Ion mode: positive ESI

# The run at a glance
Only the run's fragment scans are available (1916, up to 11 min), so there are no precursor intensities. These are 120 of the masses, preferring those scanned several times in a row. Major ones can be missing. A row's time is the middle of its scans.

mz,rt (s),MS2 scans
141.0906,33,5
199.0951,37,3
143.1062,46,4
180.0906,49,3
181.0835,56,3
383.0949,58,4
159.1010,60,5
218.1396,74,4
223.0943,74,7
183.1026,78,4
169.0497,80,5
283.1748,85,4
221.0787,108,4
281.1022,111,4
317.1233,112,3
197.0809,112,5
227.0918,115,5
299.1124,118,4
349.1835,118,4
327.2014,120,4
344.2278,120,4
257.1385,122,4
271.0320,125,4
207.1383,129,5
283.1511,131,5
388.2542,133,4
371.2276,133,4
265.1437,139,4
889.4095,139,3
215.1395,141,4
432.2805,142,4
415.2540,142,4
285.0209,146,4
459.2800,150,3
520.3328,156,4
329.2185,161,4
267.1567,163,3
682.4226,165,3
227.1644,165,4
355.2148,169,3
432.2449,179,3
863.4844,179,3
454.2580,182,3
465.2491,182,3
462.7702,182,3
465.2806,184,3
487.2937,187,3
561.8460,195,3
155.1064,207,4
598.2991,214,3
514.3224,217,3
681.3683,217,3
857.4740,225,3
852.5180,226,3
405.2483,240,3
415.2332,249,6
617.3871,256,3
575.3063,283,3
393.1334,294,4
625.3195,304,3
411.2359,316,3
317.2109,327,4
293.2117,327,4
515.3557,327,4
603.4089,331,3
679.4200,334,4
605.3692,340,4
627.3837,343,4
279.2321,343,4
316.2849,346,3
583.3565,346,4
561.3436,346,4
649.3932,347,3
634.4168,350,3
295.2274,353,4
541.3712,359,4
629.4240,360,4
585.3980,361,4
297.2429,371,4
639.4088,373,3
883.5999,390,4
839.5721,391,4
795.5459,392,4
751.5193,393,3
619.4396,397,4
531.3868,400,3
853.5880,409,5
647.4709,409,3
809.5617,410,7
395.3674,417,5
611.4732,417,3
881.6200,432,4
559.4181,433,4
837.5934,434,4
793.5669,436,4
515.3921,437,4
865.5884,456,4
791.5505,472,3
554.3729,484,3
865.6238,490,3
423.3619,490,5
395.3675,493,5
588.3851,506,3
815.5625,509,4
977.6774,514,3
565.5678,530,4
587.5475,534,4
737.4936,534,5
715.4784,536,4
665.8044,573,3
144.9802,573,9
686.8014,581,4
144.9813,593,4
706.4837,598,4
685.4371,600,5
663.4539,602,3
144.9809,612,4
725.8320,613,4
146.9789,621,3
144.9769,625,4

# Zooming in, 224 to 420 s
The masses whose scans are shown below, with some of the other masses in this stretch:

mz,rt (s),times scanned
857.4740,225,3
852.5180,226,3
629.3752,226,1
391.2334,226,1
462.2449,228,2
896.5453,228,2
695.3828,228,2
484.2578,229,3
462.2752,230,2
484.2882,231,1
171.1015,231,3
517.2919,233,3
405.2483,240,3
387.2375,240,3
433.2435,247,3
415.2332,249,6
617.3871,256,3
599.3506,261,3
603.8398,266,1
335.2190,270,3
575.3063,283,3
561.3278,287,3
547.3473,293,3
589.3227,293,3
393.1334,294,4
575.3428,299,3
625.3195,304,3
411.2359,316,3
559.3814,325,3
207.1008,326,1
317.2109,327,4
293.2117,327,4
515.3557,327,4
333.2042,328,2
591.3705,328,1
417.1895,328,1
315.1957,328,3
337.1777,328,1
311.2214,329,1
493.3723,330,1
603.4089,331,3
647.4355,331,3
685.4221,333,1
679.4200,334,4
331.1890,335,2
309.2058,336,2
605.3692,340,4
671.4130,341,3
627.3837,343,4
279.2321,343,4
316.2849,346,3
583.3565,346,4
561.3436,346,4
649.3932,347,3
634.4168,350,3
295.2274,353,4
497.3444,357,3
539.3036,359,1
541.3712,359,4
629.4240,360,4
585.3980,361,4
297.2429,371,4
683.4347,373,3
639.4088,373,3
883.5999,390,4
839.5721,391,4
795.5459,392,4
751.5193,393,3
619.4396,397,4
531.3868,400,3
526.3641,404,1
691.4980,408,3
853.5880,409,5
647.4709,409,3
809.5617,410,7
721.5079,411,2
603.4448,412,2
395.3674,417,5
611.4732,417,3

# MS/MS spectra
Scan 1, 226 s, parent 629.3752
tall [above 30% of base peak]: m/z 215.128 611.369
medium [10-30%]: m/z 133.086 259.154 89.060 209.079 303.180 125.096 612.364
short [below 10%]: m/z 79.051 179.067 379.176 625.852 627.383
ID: Likely formula C29H56O14 ([M+H]+, ion C29H57O14+). A better scan would help confirm this. (p = 0.92).
Chance of each structure for C29H56O14 [M+H]+: O=C(O)CCCCCCCC(=O)OCCOCCOCCOCCOCCOCCOCCOCCOCCOCCO (in silico), p=18%; something else, p=82%

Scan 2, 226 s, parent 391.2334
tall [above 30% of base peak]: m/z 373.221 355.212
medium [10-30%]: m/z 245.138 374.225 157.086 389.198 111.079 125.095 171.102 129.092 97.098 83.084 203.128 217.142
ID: Losses from the precursor: H2O to 373.221, 2 H2O to 355.212. Tentative composition C19H35O8+. A better scan would help confirm this. (p = 0.75).
Chance of each structure for C19H34O8 [M+H]+: CCC(CC(C)C(=O)OCC(O)COC(=O)CCCCCCO)C(=O)OC, p=13%; something else, p=87%

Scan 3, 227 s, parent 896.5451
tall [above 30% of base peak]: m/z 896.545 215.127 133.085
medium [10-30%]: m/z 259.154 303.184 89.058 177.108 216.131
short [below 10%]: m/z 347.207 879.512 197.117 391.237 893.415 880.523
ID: Tentative composition C40H82NO20+. (p = 0.61).
Chance of each structure for C40H78O20 [M+NH4]+: O=C(O)CCCCCCCC(=O)OCCOCCOCCOCCOCCOCCOCCOCCOCCOCCOCCOCCOCCOCCOCC(O)CO (in silico), p=20%; something else, p=80%

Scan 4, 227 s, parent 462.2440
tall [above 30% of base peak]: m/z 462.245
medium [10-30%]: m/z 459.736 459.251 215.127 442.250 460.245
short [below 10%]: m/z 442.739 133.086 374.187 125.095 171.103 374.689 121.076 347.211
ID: Small ions: 133.086 C6H13O3+, 121.076 C7H9N2+. Commonly read as 133.086 (polyethylene glycol unit), though other structures fit.

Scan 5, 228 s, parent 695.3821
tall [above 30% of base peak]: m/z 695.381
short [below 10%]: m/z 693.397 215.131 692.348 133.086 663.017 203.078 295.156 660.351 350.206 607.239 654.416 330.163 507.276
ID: The ion is C31H60NaO15+. This ion alone may not settle the call.

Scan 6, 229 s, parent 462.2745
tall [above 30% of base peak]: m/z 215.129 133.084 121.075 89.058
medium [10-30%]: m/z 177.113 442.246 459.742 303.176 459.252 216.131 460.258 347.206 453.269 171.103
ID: Small ions: 121.075 C7H9N2+.

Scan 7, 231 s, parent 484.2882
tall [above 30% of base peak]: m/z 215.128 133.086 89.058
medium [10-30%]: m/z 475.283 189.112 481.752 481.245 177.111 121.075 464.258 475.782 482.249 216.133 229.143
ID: Tentative composition C25H42NO8+. A better scan would help confirm this. (p = 0.66)

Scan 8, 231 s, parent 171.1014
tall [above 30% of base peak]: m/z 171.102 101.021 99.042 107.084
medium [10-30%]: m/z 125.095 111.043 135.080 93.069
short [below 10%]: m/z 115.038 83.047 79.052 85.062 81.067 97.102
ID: Losses from the precursor: 2 H2O to 135.080, CH2O2 to 125.095, C4H8 to 115.038. The ion is C9H15O3+. A better scan would help confirm this.

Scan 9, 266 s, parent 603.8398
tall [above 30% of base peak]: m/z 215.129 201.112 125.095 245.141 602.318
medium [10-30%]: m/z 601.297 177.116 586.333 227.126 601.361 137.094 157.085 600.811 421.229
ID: No annotation.

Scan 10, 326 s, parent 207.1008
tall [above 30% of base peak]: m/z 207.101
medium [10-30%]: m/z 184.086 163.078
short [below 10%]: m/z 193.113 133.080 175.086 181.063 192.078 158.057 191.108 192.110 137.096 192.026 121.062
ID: Tentative composition C12H15O3+. May be an in-source fragment.

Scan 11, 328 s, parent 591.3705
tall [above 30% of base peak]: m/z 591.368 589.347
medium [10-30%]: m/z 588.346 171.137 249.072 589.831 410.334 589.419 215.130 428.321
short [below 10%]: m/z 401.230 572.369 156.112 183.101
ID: Small ions: 156.112 C7H14N3O+.

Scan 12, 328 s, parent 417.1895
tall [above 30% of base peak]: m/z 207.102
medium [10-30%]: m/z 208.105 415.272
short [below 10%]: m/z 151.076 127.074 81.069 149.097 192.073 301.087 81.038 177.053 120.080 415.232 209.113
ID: [M+H]+ of C23H28O7; a weak lead is CCCc1cc(OC(=O)c2c(CCC)cc(OC)cc2OC)cc(OC)c1C(=O)O or something close to it. (p = 0.58)

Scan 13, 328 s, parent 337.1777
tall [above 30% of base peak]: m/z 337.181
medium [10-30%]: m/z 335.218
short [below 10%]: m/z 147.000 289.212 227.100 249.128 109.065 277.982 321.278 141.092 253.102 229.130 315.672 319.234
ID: Small ions: 109.065 C7H9O+.

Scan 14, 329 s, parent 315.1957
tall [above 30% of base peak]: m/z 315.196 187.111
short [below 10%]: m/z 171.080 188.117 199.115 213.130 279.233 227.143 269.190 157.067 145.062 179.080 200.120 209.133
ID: [M+H]+ of C20H26O3; a weak lead is CC(C)c1ccc2c(c1)C(=O)CC1C(C)(C(=O)O)CCCC21C or something close to it. A better scan would help confirm this. (p = 0.60).
Chance of each structure for C20H26O3 [M+H]+: CC(C)c1ccc2c(c1)C(=O)CC1C(C)(C(=O)O)CCCC21C, p=39%; 12-Oxograndiflorenic acid, C=C1CC23CCC4C(C)(C(=O)O)CCCC4(C)C2=CC(=O)C1C3, p=3%; something else, p=58%

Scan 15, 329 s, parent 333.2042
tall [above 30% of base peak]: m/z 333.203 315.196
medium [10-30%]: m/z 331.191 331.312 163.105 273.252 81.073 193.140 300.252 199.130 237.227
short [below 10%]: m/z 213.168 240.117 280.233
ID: No annotation.

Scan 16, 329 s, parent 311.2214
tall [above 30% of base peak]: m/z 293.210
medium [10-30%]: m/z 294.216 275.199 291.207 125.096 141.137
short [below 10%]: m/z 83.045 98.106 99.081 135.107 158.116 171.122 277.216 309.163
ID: Losses from the precursor: H2O to 293.210, 2 H2O to 275.199. Likely formula C18H30O4 ([M+H]+, ion C18H31O4+). (p = 0.81)

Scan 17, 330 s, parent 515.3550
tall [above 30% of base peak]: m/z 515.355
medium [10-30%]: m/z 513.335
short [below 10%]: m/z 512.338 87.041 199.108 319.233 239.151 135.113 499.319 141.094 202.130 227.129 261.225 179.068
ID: Tentative composition C28H51O8+. A better scan would help confirm this.

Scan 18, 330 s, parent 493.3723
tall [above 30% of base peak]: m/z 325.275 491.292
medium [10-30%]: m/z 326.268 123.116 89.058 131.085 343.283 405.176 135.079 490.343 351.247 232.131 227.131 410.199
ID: Small ions: 131.085 C10H11+, 123.116 C9H15+.

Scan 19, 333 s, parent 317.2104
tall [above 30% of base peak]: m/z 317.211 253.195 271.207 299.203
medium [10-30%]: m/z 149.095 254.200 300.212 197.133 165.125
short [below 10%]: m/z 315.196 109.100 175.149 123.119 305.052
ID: Losses from the precursor: CH2O2 + H2O to 253.195. Likely formula C20H28O3 ([M+H]+, ion C20H29O3+).

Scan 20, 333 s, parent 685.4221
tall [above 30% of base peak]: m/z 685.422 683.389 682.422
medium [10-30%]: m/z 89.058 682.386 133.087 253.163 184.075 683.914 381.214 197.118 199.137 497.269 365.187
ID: Not annotated.

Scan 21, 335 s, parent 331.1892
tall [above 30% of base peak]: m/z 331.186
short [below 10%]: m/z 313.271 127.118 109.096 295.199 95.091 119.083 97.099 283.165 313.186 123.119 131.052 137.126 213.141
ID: Tentative composition C18H28NaO4+. A better scan would help confirm this.

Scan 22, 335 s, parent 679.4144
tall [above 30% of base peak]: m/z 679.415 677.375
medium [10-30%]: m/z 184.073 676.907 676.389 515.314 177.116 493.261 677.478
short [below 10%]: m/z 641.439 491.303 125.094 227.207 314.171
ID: Tentative composition C39H60NaO8+. A better scan would help confirm this.

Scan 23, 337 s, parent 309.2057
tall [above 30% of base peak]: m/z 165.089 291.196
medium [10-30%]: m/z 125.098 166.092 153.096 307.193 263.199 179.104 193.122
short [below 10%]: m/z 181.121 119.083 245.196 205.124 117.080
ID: Losses from the precursor: CH2O2 to 263.199. Tentative composition C18H29O4+.

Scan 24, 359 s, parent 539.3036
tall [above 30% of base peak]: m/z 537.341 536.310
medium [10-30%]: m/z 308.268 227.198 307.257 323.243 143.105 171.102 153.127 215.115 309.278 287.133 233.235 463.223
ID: Small ions: 171.102 C9H15O3+, 153.127 C10H17O+.

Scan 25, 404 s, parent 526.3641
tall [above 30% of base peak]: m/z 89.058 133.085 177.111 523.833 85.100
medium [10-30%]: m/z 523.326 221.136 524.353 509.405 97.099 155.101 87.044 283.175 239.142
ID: Small ions: 87.044 C4H7O2+.

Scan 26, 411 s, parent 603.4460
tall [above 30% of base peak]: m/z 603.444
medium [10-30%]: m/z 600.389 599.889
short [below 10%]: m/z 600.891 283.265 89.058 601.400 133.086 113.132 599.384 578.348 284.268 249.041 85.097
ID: Small ions: 133.086 C6H13O3+, 113.132 C8H17+.

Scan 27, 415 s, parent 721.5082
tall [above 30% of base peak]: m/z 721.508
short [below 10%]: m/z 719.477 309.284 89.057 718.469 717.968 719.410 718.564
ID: Tentative composition C36H74NaO12+. This ion alone may not settle the call.

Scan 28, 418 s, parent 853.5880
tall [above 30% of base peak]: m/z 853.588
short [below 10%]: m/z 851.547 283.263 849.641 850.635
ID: Tentative composition C42H86NaO15+. This ion alone may not settle the call.

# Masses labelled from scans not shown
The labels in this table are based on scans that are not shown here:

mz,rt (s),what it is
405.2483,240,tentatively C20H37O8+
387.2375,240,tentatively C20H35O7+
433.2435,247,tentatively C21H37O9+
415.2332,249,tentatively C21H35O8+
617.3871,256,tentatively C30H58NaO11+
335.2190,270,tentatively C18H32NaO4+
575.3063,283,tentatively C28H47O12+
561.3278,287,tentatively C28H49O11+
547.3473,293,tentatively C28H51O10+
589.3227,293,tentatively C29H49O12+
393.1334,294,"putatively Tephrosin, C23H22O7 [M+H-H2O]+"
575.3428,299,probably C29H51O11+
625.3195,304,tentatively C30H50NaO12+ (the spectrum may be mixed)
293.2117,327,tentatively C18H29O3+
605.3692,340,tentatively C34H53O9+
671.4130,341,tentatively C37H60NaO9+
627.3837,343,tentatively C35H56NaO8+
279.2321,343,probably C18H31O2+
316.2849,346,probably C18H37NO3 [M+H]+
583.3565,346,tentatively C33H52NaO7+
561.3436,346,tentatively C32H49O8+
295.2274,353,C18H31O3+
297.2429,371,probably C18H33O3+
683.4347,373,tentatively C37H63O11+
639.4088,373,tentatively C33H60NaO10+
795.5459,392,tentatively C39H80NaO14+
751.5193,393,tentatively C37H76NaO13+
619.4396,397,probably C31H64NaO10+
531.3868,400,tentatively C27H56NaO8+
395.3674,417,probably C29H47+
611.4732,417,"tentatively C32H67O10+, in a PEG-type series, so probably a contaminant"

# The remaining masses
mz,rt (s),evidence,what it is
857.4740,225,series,"probably an ethoxylated polymer, in a series 44.026 Da apart in neutral mass"
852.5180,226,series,"probably an ethoxylated polymer, in a series 44.026 Da apart in neutral mass"
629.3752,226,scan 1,"probably C29H56O14 [M+H]+, in a PEG-type series, so probably a contaminant"
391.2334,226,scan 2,tentatively C19H35O8+
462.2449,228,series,"probably an ethoxylated polymer, in a series 44.026 Da apart in neutral mass"
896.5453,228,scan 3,"tentatively C40H82NO20+, in a PEG-type series, so probably a contaminant"
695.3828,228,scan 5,probably C31H60NaO15+
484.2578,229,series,"probably an ethoxylated polymer, in a series 44.026 Da apart in neutral mass"
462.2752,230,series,"probably an ethoxylated polymer, in a series 44.026 Da apart in neutral mass"
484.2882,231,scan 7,"tentatively C25H42NO8+, in a PEG-type series, so probably a contaminant"
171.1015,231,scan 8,probably C9H15O3+
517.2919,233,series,"probably an ethoxylated polymer, in a series 44.026 Da apart in neutral mass"
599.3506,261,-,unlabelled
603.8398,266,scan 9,unlabelled
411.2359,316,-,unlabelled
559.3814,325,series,"probably an ethoxylated polymer, in a series 44.026 Da apart in neutral mass"
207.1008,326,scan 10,tentatively C12H15O3+
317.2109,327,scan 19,probably C20H28O3 [M+H]+
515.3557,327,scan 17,"tentatively C28H51O8+, in a PEG-type series, so probably a contaminant"
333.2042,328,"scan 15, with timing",probably [M+Na]+ of the molecule that gives 311.2214 (C18H30O4)
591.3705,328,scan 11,unlabelled
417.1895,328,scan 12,"tentatively CCCc1cc(OC(=O)c2c(CCC)cc(OC)cc2OC)cc(OC)c1C(=O)O or an isomer, C23H28O7 [M+H]+"
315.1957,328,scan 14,"tentatively CC(C)c1ccc2c(c1)C(=O)CC1C(C)(C(=O)O)CCCC21C or an isomer, C20H26O3 [M+H]+"
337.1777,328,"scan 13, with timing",probably [M+Na]+ of the molecule that gives 315.1957 (tentatively CC(C)c1ccc2c(c1)C(=O)CC1C(C)(C(=O)O)CCCC21C or an isomer)
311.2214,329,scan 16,probably C18H30O4 [M+H]+
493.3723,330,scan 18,unlabelled
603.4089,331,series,"probably an ethoxylated polymer, in a series 44.026 Da apart in neutral mass"
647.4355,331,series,"probably an ethoxylated polymer, in a series 44.026 Da apart in neutral mass"
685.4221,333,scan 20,unlabelled
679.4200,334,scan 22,tentatively C39H60NaO8+
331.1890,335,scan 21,tentatively C18H28NaO4+
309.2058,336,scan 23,tentatively C18H29O4+
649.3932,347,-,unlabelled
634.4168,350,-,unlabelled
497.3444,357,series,"probably an ethoxylated polymer, in a series 44.026 Da apart in neutral mass"
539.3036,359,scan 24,unlabelled
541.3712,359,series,"probably an ethoxylated polymer, in a series 44.026 Da apart in neutral mass"
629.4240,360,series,"probably an ethoxylated polymer, in a series 44.026 Da apart in neutral mass"
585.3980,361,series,"probably an ethoxylated polymer, in a series 44.026 Da apart in neutral mass"
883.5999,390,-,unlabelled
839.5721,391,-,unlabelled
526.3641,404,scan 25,unlabelled
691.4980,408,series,"probably an ethoxylated polymer, in a series 44.026 Da apart in neutral mass"
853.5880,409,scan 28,tentatively C42H86NaO15+
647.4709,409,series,"probably an ethoxylated polymer, in a series 44.026 Da apart in neutral mass"
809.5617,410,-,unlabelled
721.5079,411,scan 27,tentatively C36H74NaO12+
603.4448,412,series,"probably an ethoxylated polymer, in a series 44.026 Da apart in neutral mass"

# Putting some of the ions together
- At 328 s, 2 masses probably come from one molecule, tentatively CC(C)c1ccc2c(c1)C(=O)CC1C(C)(C(=O)O)CCCC21C or an isomer (C20H26O3): 315.1957 [M+H]+ and 337.1777 [M+Na]+.
- At 329 s, 2 masses probably come from one molecule, C18H30O4: 311.2214 [M+H]+ and 333.2042 [M+Na]+.